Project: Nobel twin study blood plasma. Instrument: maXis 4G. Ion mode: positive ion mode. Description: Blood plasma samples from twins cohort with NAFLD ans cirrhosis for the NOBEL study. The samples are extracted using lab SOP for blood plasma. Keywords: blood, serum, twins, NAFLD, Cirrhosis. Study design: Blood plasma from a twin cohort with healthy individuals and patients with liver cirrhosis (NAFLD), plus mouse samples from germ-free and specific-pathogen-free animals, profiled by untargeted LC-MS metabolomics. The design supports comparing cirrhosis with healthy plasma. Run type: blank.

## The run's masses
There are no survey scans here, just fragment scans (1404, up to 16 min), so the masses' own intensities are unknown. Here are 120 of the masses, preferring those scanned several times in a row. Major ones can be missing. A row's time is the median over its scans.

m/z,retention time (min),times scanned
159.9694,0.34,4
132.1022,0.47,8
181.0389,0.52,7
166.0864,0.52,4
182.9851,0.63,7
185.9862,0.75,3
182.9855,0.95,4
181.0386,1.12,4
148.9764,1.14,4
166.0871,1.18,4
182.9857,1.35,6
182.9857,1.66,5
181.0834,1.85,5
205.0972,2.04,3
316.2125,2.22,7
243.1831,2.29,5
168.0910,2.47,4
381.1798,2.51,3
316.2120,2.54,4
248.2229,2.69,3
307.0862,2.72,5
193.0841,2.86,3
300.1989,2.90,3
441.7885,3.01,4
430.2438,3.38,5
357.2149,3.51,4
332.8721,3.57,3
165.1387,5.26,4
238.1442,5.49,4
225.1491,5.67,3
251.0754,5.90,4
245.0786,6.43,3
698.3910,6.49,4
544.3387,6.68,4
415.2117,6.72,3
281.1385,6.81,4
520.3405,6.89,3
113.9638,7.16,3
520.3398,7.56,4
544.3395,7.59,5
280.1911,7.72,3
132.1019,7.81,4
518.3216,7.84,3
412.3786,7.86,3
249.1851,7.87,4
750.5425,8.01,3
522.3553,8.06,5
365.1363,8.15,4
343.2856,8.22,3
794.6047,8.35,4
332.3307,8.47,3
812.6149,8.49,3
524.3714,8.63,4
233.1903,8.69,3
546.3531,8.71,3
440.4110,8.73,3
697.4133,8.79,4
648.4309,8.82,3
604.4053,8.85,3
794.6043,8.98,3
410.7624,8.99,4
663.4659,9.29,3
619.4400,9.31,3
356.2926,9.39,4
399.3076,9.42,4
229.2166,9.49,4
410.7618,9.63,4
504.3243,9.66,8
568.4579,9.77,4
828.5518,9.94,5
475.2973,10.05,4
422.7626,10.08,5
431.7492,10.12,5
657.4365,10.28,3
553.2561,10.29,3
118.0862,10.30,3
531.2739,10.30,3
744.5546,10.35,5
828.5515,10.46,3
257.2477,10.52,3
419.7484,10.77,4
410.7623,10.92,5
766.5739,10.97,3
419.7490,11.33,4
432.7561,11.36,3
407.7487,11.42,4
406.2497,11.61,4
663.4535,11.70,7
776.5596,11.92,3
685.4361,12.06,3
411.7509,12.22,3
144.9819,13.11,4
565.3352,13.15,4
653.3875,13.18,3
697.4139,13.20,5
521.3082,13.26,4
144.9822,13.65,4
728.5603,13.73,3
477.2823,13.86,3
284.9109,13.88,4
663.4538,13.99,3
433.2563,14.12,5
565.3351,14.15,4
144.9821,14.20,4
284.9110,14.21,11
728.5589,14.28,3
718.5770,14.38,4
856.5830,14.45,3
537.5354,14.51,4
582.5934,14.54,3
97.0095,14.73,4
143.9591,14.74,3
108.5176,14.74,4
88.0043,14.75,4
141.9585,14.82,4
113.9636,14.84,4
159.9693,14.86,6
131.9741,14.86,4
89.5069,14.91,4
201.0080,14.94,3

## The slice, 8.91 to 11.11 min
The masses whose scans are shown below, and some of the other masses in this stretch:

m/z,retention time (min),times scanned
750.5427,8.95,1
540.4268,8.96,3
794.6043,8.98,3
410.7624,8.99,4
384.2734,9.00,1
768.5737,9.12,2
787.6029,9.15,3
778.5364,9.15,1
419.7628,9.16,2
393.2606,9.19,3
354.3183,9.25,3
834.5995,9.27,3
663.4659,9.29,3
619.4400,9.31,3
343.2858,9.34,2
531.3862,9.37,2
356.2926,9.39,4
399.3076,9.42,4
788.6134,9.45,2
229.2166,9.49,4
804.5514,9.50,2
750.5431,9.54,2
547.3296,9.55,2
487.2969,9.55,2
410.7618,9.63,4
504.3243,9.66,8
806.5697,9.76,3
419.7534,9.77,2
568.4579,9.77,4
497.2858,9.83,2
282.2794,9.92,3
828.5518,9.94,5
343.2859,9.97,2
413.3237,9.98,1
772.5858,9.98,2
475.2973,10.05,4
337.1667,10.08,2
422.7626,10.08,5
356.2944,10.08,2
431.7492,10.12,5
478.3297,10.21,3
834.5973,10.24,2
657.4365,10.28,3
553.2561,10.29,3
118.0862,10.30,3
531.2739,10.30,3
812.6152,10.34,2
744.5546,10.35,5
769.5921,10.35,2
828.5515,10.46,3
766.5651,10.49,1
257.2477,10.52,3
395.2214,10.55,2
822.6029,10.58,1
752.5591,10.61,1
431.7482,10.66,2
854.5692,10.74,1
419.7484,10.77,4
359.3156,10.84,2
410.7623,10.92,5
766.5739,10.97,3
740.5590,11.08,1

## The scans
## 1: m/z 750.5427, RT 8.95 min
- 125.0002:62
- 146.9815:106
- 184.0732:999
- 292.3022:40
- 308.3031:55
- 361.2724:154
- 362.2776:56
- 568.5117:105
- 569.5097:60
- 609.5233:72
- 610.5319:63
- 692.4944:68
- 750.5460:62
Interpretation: Tentative composition C43H77NO7P+. Estimated probability 0.83. Class: Glycerophospholipids.
Fragment ions:
125.0002: C2H6O4P+
184.0732: C5H15NO4P+
361.2724: C23H37O3+
568.5117: C38H66NO2+
569.5097: C42H65+
609.5233: C41H69O3+
610.5319: C37H73NO3P+
750.5460: C43H77NO7P+ precursor

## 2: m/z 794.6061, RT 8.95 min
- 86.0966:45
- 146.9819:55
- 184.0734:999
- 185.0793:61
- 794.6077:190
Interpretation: Likely the lipid PC O-38:5 (C46H84NO7P, [M+H]+). Estimated probability 0.80.
Fragment ions:
86.0966: C5H12N+
184.0734: C5H15NO4P+
794.6077: C46H85NO7P+ precursor

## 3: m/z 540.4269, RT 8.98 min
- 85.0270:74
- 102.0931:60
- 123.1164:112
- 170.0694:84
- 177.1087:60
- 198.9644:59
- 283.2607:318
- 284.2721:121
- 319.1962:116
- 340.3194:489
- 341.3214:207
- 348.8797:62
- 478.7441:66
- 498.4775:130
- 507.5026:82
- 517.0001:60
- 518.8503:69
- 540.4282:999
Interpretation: Tentative composition C31H58NO6+.

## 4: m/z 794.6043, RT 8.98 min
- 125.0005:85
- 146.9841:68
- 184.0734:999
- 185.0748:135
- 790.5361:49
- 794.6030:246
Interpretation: Likely the lipid PC O-38:5 (C46H84NO7P, [M+H]+). Estimated probability 0.86.
Fragment ions:
125.0005: C2H6O4P+
146.9841: C4H4O4P+
184.0734: C5H15NO4P+
794.6030: C46H85NO7P+ precursor

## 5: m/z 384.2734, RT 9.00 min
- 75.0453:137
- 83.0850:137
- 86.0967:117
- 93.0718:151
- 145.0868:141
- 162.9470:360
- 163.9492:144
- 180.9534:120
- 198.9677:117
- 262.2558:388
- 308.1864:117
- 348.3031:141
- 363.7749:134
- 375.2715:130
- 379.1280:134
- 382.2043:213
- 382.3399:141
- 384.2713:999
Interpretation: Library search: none. No formula scored well. By mass alone: 145.0868 C7H13O3+, 86.0967 C5H12N+, 83.0850 C6H11+.

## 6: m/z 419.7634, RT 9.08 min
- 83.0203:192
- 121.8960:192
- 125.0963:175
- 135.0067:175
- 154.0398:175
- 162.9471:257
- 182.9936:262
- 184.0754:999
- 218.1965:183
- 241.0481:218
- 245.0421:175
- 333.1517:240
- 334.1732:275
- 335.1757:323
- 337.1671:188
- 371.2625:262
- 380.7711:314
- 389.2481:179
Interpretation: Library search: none. No formula scored well. By mass alone: 125.0963 C8H13O+.

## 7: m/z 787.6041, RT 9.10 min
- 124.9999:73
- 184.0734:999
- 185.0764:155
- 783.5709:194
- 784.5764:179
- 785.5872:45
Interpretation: Ion formula C44H85NO8P+; adduct and structure open. Estimated probability 0.97. Class: Glycerophospholipids. What was isolated is the M+1 isotope of that ion.

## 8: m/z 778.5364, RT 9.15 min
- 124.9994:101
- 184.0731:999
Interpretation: Ion C44H77NO8P+, likely [M+H]+ of C44H76NO8P; structure open. Estimated probability 0.97. Class: Glycerophospholipids.
Fragment ions:
124.9994: C2H6O4P+
184.0731: C5H15NO4P+

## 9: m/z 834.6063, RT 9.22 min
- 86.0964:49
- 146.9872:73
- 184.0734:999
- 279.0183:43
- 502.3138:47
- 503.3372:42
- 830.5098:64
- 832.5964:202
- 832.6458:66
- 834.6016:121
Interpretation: Ion C48H85NO8P+, likely [M+H]+ of C48H84NO8P; structure open. Estimated probability 0.86. Class: Glycerophospholipids. A better scan would help confirm this.
Fragment ions:
86.0964: C5H12N+
184.0734: C5H15NO4P+
834.6016: C48H85NO8P+ precursor

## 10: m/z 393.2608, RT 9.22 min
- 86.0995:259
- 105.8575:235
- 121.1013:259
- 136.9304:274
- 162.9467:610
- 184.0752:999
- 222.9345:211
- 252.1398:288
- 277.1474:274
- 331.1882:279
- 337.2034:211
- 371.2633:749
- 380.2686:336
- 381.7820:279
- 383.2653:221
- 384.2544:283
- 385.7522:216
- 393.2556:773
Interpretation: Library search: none. No formula scored well. By mass alone: 121.1013 C9H13+.

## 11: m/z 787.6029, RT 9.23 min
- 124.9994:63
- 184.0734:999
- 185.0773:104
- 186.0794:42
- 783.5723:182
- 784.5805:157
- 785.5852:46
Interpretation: Ion formula C44H85NO8P+; adduct and structure open. Estimated probability 0.97. Class: Glycerophospholipids. What was isolated is the M+1 isotope of that ion.

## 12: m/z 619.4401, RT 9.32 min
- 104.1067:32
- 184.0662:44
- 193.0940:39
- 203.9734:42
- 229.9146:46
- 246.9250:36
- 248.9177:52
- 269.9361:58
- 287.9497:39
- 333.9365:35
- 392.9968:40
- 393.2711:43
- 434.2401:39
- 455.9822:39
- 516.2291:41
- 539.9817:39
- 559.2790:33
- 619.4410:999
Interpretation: Tentative composition C31H64NaO10+. This ion alone may not settle the call.

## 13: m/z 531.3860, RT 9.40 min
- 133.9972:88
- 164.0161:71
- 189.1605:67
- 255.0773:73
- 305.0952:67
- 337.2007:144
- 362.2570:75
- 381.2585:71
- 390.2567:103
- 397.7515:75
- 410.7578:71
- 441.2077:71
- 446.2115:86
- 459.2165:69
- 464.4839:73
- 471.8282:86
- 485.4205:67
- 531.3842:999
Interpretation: Tentative composition C27H56NaO8+. This ion alone may not settle the call.

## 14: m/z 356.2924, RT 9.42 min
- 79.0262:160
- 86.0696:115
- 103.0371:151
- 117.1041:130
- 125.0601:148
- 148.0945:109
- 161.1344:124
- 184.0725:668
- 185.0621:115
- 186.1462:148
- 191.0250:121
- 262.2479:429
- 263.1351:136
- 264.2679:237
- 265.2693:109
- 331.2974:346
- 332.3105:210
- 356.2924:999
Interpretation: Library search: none. No formula scored well. By mass alone: 125.0601 C7H9O2+.

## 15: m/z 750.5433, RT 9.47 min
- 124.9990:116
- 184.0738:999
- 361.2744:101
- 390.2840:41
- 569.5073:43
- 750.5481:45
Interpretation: Ion C43H77NO7P+, likely [M+H]+ of C43H76NO7P; structure open. Estimated probability 0.89. Class: Glycerophospholipids.
Fragment ions:
124.9990: C2H6O4P+
184.0738: C5H15NO4P+
361.2744: C23H37O3+
750.5481: C43H77NO7P+ precursor

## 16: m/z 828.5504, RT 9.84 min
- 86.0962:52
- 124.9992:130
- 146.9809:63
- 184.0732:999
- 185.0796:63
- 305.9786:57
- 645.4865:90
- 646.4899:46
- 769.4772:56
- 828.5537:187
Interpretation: Ion formula C46H80NNaO8P+; adduct and structure open. Estimated probability 0.91. Class: Glycerophospholipids. This ion alone may not settle the call.
Fragment ions:
86.0962: C5H12N+
146.9809: C2H5NaO4P+
769.4772: C43H71NaO8P+ loss of C3H9N
828.5537: C46H80NNaO8P+ precursor

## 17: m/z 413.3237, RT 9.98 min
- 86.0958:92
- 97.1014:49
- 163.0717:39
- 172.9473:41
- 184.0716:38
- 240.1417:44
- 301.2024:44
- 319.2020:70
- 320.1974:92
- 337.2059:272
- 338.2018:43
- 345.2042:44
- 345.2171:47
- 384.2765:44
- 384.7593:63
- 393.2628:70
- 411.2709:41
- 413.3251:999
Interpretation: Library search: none. No formula scored well. By mass alone: 97.1014 C7H13+, 86.0958 C5H12N+.

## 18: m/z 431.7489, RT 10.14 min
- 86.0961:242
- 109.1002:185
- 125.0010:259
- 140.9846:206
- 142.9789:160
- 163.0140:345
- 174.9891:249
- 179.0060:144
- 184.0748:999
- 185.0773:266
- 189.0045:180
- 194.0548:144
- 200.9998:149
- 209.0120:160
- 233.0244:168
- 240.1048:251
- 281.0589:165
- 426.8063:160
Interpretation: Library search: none. No formula scored well. By mass alone: 86.0961 C5H12N+.

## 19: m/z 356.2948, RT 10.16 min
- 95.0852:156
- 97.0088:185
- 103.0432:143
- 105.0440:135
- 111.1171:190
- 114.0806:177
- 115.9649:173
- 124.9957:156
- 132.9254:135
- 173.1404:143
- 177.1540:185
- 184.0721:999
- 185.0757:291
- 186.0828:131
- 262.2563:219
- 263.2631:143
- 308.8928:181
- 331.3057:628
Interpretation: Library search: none. No formula scored well. By mass alone: 111.1171 C8H15+, 105.0440 C6H5N2+, 95.0852 C7H11+.

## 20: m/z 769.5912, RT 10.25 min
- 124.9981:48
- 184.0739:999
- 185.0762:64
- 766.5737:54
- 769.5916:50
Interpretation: Likely the lipid PC O-36:4 (C44H82NO7P, [M+H]+). What was isolated is the M+1 isotope of that ion. Estimated probability 0.72.

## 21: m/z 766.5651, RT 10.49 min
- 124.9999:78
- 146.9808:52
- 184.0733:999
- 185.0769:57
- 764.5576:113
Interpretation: Tentatively the lipid PC O-36:6 (C44H78NO7P, [M+H]+). What was isolated is the M+2 isotope of that ion. Estimated probability 0.51.

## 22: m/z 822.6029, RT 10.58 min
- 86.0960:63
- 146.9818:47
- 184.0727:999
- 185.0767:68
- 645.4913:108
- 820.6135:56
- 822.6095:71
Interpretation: Tentative composition C47H85NO8P+.
Fragment ions:
86.0960: C5H12N+
184.0727: C5H15NO4P+
645.4913: C39H68NO4P+•
822.6095: C47H85NO8P+ precursor

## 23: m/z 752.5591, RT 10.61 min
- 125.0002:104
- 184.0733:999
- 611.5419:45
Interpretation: Ion formula C43H79NO7P+; adduct and structure open. Estimated probability 0.99. Class: Glycerophospholipids.
Fragment ions:
125.0002: C2H6O4P+
184.0733: C5H15NO4P+
611.5419: C41H71O3+

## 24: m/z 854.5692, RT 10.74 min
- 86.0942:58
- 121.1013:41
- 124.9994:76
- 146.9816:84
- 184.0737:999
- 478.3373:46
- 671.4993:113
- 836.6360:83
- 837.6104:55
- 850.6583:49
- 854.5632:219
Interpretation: Ion formula C48H82NNaO8P+; adduct and structure open. Estimated probability 0.95. Class: Glycerophospholipids. A better scan would help confirm this.
Fragment ions:
121.1013: C9H13+
146.9816: C2H5NaO4P+
854.5632: C48H82NNaO8P+ precursor

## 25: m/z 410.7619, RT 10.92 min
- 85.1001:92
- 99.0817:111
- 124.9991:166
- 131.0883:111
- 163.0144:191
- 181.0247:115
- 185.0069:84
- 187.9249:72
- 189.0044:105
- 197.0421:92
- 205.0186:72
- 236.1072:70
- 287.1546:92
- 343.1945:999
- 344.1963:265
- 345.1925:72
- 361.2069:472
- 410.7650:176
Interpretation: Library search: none. No formula scored well.

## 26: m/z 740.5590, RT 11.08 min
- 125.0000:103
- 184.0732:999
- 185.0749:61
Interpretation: ether phosphatidylcholine; PC O-34:4; C42H78NO7P; [M+H]+. Only the total of carbons and double bonds is known.
Fragment ions:
125.0000: C2H6O4P+
184.0732: C5H15NO4P+

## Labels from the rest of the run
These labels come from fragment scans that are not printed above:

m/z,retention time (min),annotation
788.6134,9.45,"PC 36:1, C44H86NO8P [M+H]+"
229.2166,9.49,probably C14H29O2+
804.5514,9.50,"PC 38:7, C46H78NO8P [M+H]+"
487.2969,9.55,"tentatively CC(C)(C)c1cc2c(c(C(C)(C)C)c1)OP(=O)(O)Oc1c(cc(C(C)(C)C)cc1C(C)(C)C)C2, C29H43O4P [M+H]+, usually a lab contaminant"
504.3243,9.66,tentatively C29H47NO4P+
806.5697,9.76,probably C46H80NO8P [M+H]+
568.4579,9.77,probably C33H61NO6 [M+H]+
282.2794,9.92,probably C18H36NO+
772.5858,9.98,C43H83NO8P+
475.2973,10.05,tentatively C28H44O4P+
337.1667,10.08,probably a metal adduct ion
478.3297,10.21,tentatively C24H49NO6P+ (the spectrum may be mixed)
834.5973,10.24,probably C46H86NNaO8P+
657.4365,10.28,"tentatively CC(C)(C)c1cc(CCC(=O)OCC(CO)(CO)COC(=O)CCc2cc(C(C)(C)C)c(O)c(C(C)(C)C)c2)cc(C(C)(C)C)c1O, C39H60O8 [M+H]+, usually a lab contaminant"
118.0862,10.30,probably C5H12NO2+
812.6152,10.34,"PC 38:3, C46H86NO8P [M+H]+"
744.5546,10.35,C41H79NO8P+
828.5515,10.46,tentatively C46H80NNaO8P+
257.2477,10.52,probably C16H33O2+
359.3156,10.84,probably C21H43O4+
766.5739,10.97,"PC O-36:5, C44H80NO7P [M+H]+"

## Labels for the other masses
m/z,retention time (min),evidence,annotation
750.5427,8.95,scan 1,tentatively C43H77NO7P+
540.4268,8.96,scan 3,tentatively C31H58NO6+
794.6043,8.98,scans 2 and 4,"likely PC O-38:5, C46H84NO7P [M+H]+"
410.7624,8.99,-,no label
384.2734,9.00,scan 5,no label
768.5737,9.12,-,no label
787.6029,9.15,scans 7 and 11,perhaps an isotope peak of C44H85NO8P+
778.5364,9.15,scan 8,probably C44H76NO8P [M+H]+
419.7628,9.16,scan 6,no label
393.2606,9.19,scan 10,no label
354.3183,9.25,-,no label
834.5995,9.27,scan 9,probably C48H84NO8P [M+H]+
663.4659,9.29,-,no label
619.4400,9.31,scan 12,tentatively C31H64NaO10+
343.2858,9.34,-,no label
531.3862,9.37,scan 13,tentatively C27H56NaO8+
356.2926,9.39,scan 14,no label
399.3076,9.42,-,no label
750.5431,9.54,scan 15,probably C43H76NO7P [M+H]+
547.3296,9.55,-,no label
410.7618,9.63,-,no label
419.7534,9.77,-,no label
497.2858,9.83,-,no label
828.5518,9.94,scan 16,probably C46H80NNaO8P+
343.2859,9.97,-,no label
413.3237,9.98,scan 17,no label
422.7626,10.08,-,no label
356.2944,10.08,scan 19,no label
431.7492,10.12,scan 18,no label
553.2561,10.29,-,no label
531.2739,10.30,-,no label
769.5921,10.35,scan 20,perhaps an isotope peak of C44H83NO7P+
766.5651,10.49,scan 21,perhaps an isotope peak of C44H79NO7P+
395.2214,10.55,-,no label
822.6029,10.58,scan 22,tentatively C47H85NO8P+
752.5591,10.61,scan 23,C43H79NO7P+
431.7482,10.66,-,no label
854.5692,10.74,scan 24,probably C48H82NNaO8P+
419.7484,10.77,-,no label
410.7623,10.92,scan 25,no label
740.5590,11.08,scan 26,"PC O-34:4, C42H78NO7P [M+H]+"